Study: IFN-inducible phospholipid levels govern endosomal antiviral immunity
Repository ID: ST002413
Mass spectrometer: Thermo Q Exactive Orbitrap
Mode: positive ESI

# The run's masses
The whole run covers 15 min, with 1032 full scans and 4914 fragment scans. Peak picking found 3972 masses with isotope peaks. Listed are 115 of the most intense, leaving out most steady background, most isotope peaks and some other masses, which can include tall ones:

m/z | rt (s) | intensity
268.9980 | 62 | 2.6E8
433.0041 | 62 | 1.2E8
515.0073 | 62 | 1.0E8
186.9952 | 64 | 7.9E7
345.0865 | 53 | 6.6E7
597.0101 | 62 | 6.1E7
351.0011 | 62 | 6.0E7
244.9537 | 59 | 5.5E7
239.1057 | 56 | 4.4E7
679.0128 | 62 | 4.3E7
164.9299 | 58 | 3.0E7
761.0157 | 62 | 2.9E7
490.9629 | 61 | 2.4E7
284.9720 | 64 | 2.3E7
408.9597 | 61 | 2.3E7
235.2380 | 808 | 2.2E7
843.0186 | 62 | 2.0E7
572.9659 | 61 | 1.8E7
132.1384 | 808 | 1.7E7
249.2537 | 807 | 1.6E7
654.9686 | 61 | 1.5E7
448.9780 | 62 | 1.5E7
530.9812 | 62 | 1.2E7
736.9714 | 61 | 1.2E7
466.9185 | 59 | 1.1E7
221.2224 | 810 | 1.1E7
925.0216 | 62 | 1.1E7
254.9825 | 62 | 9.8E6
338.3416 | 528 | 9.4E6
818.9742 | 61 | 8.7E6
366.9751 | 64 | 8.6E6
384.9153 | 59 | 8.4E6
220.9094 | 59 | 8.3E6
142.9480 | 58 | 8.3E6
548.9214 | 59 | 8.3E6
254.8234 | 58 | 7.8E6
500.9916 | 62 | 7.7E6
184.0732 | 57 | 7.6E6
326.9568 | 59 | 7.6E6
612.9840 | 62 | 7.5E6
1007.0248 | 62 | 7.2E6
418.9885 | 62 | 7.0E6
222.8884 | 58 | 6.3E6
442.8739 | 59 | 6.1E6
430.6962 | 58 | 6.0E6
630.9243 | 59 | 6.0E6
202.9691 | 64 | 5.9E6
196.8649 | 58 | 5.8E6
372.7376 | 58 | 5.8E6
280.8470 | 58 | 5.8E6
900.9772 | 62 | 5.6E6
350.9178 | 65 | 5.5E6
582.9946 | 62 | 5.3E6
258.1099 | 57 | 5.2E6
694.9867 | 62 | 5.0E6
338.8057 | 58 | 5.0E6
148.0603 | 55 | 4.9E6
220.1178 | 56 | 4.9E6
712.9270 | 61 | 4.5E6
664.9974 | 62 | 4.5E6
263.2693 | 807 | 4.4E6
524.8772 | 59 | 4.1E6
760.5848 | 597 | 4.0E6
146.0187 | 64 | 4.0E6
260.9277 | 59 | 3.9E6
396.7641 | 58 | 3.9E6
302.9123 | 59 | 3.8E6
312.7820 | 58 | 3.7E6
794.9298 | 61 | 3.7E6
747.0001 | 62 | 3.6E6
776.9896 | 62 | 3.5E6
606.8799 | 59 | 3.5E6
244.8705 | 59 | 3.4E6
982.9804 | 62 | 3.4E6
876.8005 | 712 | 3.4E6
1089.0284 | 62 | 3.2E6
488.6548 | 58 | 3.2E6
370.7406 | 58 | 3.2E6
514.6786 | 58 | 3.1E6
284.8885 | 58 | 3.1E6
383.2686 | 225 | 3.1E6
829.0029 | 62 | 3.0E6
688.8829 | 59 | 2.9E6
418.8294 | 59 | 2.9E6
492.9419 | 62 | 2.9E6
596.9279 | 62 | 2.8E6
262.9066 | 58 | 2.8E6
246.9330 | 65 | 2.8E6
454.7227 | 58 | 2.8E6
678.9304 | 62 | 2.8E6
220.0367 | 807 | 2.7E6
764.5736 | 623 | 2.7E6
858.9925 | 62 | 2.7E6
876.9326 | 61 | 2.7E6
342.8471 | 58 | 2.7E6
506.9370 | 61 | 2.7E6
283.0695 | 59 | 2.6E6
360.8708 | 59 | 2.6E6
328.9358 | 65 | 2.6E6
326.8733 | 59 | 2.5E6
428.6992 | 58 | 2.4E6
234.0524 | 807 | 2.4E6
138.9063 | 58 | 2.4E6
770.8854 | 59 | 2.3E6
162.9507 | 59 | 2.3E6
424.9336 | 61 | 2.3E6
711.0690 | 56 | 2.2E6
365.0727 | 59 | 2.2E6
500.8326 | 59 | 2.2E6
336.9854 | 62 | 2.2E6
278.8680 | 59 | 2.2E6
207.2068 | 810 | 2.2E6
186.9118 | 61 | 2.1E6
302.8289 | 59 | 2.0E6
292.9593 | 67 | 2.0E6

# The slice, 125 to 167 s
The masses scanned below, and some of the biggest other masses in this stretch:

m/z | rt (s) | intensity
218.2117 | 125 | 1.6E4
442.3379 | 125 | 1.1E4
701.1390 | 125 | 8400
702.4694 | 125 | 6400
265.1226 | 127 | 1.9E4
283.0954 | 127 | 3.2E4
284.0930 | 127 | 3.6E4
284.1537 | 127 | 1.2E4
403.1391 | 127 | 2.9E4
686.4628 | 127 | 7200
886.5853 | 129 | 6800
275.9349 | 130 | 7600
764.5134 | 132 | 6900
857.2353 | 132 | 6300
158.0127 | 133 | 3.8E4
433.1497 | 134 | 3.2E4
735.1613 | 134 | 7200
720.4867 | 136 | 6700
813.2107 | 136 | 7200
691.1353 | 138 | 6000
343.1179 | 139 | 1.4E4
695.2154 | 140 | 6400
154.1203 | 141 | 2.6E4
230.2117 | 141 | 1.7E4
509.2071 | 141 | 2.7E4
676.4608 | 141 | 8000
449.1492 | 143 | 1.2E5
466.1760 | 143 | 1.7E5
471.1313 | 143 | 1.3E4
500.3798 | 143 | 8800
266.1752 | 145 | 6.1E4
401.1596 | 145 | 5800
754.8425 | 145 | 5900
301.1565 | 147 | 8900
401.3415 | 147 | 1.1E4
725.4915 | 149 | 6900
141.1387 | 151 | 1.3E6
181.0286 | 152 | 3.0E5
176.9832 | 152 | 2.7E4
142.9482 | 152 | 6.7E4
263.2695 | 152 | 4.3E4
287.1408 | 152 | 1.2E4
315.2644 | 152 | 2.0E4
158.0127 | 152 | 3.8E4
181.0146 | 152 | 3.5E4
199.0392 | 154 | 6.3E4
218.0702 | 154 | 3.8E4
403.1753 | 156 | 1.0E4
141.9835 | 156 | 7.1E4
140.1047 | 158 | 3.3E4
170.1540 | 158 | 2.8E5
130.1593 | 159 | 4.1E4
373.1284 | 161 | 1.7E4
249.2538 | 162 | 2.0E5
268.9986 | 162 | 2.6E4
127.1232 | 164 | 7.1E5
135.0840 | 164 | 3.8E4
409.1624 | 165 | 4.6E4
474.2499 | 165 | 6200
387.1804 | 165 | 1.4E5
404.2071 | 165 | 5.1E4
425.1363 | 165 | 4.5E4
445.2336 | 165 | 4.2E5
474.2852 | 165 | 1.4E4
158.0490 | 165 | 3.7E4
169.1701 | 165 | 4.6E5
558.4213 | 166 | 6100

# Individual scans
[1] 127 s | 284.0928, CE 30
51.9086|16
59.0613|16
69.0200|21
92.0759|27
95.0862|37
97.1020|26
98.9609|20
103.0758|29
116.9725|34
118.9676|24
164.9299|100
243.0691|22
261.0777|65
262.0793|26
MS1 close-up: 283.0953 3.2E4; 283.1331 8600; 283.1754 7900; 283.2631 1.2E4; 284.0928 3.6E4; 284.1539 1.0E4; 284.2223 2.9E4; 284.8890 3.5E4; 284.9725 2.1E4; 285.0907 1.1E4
Low-mass fragments fit 103.0758 C5H11O2+. The spectrum may be mixed.

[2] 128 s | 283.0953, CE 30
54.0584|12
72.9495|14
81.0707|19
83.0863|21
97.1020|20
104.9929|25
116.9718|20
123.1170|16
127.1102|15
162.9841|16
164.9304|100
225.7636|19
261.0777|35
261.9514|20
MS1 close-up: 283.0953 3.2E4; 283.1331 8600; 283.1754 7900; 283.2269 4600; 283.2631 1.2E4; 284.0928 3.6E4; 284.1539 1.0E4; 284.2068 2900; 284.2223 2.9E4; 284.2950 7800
Low-mass fragments fit 123.1170 C9H15+, 97.1020 C7H13+, 83.0863 C6H11+. The spectrum may be mixed.

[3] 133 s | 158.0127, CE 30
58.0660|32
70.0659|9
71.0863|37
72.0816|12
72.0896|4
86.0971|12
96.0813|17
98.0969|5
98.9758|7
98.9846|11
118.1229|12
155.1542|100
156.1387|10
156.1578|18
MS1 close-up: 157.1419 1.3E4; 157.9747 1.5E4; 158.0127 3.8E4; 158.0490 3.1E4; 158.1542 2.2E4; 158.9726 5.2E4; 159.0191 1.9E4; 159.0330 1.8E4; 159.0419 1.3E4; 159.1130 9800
Unassigned. The spectrum may be mixed.

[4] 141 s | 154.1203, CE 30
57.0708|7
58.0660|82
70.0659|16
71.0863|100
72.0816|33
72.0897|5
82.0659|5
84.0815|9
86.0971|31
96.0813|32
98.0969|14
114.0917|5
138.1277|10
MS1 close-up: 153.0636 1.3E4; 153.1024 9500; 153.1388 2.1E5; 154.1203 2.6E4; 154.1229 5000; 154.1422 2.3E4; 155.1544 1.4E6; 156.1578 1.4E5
Ion C7H17NNaO+, likely [M+Na]+ of C7H17NO; structure open. Confidence 0.74. Class: Organonitrogen compounds. Another ion of the same compound would help confirm this. The spectrum may be mixed.
Annotated peaks:
  98.0969 = C6H12N+
  86.0971 = C5H12N+ (C2H5NaO lost)
  84.0815 = C5H10N+
  72.0816 = C4H10N+ (C3H7NaO lost)
  71.0863 = C5H11+ (C2H6NNaO lost)
  70.0659 = C4H8N+
  58.0660 = C3H8N+ (C4H9NaO lost)
  57.0708 = C4H9+ (C3H8NNaO lost)

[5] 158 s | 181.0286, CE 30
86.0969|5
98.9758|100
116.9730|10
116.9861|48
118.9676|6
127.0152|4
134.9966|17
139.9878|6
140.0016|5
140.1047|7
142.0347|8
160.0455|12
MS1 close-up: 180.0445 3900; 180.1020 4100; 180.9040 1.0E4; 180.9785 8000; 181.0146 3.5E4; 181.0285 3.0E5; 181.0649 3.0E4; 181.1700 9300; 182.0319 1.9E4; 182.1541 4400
Likely calcium adduct ion: CaC6H9N2O2+. Confidence 0.68.

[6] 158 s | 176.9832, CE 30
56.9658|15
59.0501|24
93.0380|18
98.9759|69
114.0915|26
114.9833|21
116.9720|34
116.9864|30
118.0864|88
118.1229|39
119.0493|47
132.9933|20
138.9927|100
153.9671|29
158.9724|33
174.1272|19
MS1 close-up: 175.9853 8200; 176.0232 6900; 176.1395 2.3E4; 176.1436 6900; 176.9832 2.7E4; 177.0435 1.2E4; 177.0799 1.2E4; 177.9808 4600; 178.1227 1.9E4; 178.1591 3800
Precursor loses H2O to 158.9724. The spectrum may be mixed.

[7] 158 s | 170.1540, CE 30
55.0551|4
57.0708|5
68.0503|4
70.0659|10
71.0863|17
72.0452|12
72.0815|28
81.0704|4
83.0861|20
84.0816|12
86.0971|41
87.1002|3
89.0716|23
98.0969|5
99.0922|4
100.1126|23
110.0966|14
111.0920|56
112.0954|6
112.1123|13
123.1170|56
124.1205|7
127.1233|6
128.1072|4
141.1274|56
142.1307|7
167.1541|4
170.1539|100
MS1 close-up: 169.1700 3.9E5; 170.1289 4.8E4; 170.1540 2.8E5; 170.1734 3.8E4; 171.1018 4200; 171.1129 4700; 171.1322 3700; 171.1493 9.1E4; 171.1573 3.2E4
Ion C10H20NO+, likely [M+H]+ of C10H19NO; structure open. Confidence 0.83.
Annotated peaks:
  170.1539 = precursor
  141.1274 = C9H17O+ (CH3N lost)
  128.1072 = C7H14NO+ (C3H6 lost)
  123.1170 = C9H15+ (CH5NO lost)
  112.1123 = C7H14N+ (C3H6O lost)
  110.0966 = C7H12N+ (C3H8O lost)
  100.1126 = C6H14N+ (C4H6O lost)
  98.0969 = C6H12N+ (C4H8O lost)
  86.0971 = C5H12N+ (C5H8O lost)
  84.0816 = C5H10N+ (C5H10O lost)
  83.0861 = C6H11+ (C4H9NO lost)
  81.0704 = C6H9+ (C4H11NO lost)
  72.0815 = C4H10N+ (C6H10O lost)
  72.0452 = C3H6NO+ (C7H14 lost)
  71.0863 = C5H11+ (C5H9NO lost)
  70.0659 = C4H8N+
  68.0503 = C4H6N+
  57.0708 = C4H9+
  55.0551 = C4H7+

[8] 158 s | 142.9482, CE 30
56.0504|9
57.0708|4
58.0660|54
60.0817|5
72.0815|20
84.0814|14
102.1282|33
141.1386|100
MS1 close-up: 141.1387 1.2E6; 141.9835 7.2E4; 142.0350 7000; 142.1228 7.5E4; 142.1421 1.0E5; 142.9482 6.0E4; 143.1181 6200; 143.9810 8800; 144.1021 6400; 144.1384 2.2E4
No confident match or formula.

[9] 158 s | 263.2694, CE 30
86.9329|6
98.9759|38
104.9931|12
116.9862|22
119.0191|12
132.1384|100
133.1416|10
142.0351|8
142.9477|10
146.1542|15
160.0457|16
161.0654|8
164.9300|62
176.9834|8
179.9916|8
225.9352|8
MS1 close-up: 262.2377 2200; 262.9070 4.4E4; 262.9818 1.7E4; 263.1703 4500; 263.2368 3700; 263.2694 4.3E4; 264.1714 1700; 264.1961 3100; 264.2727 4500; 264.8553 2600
Ion formula probably C14H35N2O2+. Some main peaks are unassigned, so the spectrum may be mixed. The spectrum may be mixed.

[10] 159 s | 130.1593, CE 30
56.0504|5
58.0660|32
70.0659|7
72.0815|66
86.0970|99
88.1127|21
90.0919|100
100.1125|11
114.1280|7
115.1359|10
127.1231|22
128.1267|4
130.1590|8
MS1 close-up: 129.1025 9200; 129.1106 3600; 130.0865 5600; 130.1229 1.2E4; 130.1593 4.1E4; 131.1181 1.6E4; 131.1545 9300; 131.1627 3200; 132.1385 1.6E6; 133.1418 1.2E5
The ion is C8H20N+. Confidence 0.95. Class: Organonitrogen compounds.
Chance of each structure for C8H20N [M]+:
  0.06 diethyl-methyl-propylazanium, CCC[N+](C)(CC)CC
  0.04 Tetraethylammonium, CC[N+](CC)(CC)CC
  0.90 none of these
Annotated peaks:
  130.1590 = precursor
  114.1280 = C7H16N+ (CH4 lost)
  100.1125 = C6H14N+ (C2H6 lost)
  88.1127 = C5H14N+ (C3H6 lost)
  86.0970 = C5H12N+ (C3H8 lost)
  72.0815 = C4H10N+ (C4H10 lost)
  58.0660 = C3H8N+ (C5H12 lost)

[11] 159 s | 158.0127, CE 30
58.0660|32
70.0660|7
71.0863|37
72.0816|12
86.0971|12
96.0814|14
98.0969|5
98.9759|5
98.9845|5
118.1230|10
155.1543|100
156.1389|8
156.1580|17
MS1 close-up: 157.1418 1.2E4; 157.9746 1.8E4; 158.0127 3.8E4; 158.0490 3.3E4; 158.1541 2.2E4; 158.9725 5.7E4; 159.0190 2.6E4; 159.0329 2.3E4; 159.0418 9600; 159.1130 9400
No confident match or formula. The spectrum may be mixed.

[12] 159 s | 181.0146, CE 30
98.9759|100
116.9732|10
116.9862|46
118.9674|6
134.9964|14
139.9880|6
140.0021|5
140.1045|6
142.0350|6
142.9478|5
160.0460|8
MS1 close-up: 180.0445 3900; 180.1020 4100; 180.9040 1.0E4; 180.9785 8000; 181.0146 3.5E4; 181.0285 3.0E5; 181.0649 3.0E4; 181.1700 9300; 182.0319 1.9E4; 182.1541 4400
Likely calcium adduct ion: CaC5H10O3Na+. Confidence 0.65. The spectrum may be mixed.

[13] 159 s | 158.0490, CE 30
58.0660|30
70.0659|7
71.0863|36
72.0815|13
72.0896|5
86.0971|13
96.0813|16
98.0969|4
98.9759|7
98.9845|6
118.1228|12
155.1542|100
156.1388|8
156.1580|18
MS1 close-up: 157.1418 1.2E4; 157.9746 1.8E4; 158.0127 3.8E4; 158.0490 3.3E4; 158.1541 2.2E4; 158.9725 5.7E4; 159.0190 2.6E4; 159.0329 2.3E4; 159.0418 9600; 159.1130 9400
No annotation. The spectrum may be mixed.

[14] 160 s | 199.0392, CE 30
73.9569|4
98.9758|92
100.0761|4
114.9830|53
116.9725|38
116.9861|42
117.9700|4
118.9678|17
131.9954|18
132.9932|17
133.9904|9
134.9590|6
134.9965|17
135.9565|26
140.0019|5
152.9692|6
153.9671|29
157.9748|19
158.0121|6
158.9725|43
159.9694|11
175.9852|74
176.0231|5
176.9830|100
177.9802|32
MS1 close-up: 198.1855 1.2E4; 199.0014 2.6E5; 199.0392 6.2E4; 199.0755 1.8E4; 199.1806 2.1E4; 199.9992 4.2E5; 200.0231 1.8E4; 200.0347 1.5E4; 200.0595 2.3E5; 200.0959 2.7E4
Reads as inorganic or metal-containing ion. Confidence 0.80. The spectrum may be mixed.

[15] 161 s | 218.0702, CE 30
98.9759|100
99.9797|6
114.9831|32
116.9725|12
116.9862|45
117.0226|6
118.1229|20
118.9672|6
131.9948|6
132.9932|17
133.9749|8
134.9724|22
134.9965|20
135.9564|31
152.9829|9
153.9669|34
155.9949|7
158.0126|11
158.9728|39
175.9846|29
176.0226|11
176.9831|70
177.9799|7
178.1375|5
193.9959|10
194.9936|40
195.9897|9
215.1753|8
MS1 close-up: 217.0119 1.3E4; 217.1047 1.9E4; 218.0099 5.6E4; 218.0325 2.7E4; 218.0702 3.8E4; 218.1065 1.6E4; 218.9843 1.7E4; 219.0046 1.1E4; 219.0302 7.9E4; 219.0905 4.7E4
No annotation. The spectrum may be mixed.

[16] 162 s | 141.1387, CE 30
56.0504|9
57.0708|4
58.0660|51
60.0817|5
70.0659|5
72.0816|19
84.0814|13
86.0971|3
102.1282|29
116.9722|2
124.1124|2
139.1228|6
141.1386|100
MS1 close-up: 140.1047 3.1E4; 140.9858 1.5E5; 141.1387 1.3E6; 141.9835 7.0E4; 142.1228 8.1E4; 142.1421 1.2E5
Ion C8H17N2+, likely [M+H]+ of C8H16N2; structure open. Confidence 0.72.
Annotated peaks:
  141.1386 = precursor
  124.1124 = C8H14N+ (NH3 lost)
  102.1282 = C6H16N+ (C2HN lost)
  86.0971 = C5H12N+ (C3H5N lost)
  84.0814 = C5H10N+ (C3H7N lost)
  72.0816 = C4H10N+ (C4H7N lost)
  70.0659 = C4H8N+ (C4H9N lost)
  60.0817 = C3H10N+ (C5H7N lost)
  58.0660 = C3H8N+ (C5H9N lost)
  57.0708 = C4H9+ (C4H8N2 lost)
  56.0504 = C3H6N+ (C5H11N lost)

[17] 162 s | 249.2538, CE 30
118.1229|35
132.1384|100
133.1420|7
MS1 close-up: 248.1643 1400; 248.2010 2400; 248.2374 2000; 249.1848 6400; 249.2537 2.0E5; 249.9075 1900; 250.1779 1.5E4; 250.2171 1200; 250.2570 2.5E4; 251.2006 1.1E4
Low-mass fragments fit 132.1384 C7H18NO+, 118.1229 C6H16NO+.

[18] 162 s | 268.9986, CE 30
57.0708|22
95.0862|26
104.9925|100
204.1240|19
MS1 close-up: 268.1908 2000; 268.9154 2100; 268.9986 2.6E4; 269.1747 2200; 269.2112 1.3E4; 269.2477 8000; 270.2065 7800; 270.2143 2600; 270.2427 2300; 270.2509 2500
Likely salt cluster ion: C6H9O6Na4+. This scan alone may not settle the call. Confidence 0.95. The spectrum may be mixed.

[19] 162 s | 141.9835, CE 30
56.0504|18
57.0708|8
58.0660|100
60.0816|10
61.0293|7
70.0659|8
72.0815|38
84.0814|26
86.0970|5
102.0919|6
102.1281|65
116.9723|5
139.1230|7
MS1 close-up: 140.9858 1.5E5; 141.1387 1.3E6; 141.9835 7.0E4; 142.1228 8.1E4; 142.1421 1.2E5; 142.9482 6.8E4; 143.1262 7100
Unassigned. The spectrum may be mixed.

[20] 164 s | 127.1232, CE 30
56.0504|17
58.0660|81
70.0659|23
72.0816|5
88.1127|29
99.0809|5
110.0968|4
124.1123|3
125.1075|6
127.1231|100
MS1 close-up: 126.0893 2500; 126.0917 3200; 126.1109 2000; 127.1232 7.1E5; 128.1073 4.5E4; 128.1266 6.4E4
Ion C7H15N2+, likely [M+H]+ of C7H14N2; structure open. Confidence 0.71.
Annotated peaks:
  127.1231 = precursor
  110.0968 = C7H12N+ (NH3 lost)
  88.1127 = C5H14N+ (C2HN lost)
  72.0816 = C4H10N+ (C3H5N lost)
  70.0659 = C4H8N+ (C3H7N lost)
  58.0660 = C3H8N+ (C4H7N lost)
  56.0504 = C3H6N+ (C4H9N lost)

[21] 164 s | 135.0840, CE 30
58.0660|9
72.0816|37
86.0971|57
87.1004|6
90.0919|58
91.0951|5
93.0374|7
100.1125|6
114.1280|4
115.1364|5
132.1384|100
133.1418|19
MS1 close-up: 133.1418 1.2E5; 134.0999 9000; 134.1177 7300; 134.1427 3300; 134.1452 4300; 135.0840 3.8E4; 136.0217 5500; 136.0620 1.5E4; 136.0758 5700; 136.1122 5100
Low-mass fragments fit 72.0816 C4H10N+.

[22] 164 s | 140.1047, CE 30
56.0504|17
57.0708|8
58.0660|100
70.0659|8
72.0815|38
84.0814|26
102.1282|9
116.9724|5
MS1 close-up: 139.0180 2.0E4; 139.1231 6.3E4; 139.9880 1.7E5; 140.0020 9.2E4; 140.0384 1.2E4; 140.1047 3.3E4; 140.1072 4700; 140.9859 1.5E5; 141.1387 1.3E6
Ion formula probably C6H15NNaO+. Confidence 0.79. The spectrum may be mixed.
Chance of each structure for C6H15NO [M+Na]+:
  0.15 N,N-Diethylethanolamine, CCN(CC)CCO
  0.85 none of these
Annotated peaks:
  84.0814 = C5H10N+
  72.0815 = C4H10N+ (C2H5NaO lost)
  70.0659 = C4H8N+
  58.0660 = C3H8N+ (C3H7NaO lost)
  57.0708 = C4H9+ (C2H6NNaO lost)
  56.0504 = C3H6N+

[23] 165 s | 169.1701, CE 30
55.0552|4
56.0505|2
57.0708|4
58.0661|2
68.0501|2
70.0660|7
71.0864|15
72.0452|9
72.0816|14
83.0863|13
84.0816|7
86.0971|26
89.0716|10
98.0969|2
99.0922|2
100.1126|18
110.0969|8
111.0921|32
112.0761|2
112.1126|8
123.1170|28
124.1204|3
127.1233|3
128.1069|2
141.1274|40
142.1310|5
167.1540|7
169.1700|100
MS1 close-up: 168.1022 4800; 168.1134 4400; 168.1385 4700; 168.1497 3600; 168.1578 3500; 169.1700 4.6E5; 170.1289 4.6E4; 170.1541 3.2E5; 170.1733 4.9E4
Ion formula probably C10H21N2+. Confidence 0.56.
Annotated peaks:
  169.1700 = precursor
  127.1233 = C7H15N2+ (C3H6 lost)
  123.1170 = C9H15+ (CH6N2 lost)
  112.1126 = C7H14N+ (C3H7N lost)
  111.0921 = C6H11N2+ (C4H10 lost)
  110.0969 = C7H12N+ (C3H9N lost)
  100.1126 = C6H14N+ (C4H7N lost)
  99.0922 = C5H11N2+ (C5H10 lost)
  98.0969 = C6H12N+ (C4H9N lost)
  86.0971 = C5H12N+ (C5H9N lost)
  84.0816 = C5H10N+ (C5H11N lost)
  83.0863 = C6H11+ (C4H10N2 lost)
  72.0816 = C4H10N+ (C6H11N lost)
  71.0864 = C5H11+ (C5H10N2 lost)
  70.0660 = C4H8N+ (C6H13N lost)
  68.0501 = C4H6N+
  58.0661 = C3H8N+
  57.0708 = C4H9+
  56.0505 = C3H6N+
  55.0552 = C4H7+

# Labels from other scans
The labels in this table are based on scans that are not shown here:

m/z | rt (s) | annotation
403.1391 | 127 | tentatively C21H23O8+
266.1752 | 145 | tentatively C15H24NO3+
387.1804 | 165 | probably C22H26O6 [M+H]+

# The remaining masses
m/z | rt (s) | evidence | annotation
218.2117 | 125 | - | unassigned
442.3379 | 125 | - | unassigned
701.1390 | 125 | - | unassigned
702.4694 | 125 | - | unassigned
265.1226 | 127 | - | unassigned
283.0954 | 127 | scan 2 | unassigned
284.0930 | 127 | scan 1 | unassigned
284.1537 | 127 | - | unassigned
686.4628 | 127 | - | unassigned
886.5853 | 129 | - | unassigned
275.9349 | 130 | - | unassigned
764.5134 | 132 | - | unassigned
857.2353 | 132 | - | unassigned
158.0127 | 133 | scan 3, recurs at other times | unassigned (perhaps background, or a peak's tail)
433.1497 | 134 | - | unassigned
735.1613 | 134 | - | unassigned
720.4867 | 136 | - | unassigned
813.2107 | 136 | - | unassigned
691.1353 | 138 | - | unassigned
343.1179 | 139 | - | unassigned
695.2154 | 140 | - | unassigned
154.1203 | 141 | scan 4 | probably C7H17NO [M+Na]+ (the spectrum may be mixed)
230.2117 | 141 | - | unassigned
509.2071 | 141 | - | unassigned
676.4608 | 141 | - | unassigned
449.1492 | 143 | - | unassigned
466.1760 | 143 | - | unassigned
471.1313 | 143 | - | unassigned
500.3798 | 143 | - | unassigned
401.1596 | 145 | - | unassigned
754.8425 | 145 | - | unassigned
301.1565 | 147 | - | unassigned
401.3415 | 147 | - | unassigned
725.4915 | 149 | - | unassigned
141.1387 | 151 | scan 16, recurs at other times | probably C8H16N2 [M+H]+ (perhaps background, or a peak's tail)
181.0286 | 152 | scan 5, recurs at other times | probably a calcium adduct ion (perhaps background, or a peak's tail)
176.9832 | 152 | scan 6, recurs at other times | unassigned (perhaps background, or a peak's tail)
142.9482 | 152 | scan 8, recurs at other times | unassigned (perhaps background, or a peak's tail)
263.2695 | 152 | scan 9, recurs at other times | tentatively C14H35N2O2+ (the spectrum may be mixed) (perhaps background, or a peak's tail)
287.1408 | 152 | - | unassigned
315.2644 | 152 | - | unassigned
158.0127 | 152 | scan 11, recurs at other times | unassigned (perhaps background, or a peak's tail)
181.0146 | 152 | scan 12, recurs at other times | probably a calcium adduct ion (perhaps background, or a peak's tail)
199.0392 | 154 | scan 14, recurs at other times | probably an inorganic or metal-containing ion (perhaps background, or a peak's tail)
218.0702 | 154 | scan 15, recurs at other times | unassigned (perhaps background, or a peak's tail)
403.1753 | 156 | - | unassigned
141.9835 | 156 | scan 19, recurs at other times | unassigned (perhaps background, or a peak's tail)
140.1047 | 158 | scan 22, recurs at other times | tentatively C6H15NNaO+ (the spectrum may be mixed) (perhaps background, or a peak's tail)
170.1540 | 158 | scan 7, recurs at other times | probably C10H19NO [M+H]+ (perhaps background, or a peak's tail)
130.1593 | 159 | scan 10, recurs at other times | C8H20N+ (perhaps background, or a peak's tail)
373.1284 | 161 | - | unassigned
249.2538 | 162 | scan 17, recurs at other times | unassigned (perhaps background, or a peak's tail)
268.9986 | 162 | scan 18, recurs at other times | probably a salt cluster ion (perhaps background, or a peak's tail)
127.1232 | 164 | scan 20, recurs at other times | probably C7H14N2 [M+H]+ (perhaps background, or a peak's tail)
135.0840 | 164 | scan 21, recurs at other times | unassigned (perhaps background, or a peak's tail)
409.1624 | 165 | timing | probably [M+Na]+ of the molecule that gives 387.1804 (C22H26O6)
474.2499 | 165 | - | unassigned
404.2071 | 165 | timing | probably [M+NH4]+ of the molecule that gives 387.1804 (C22H26O6)
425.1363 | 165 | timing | probably [M+K]+ of the molecule that gives 387.1804 (C22H26O6)
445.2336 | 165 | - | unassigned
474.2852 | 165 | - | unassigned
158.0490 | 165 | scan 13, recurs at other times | unassigned (perhaps background, or a peak's tail)
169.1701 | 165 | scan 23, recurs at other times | tentatively C10H21N2+ (perhaps background, or a peak's tail)
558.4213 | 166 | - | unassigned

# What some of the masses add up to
- At 165 s, 4 masses probably come from one molecule, C22H26O6: 387.1804 [M+H]+, 409.1624 [M+Na]+, 404.2071 [M+NH4]+ and 425.1363 [M+K]+.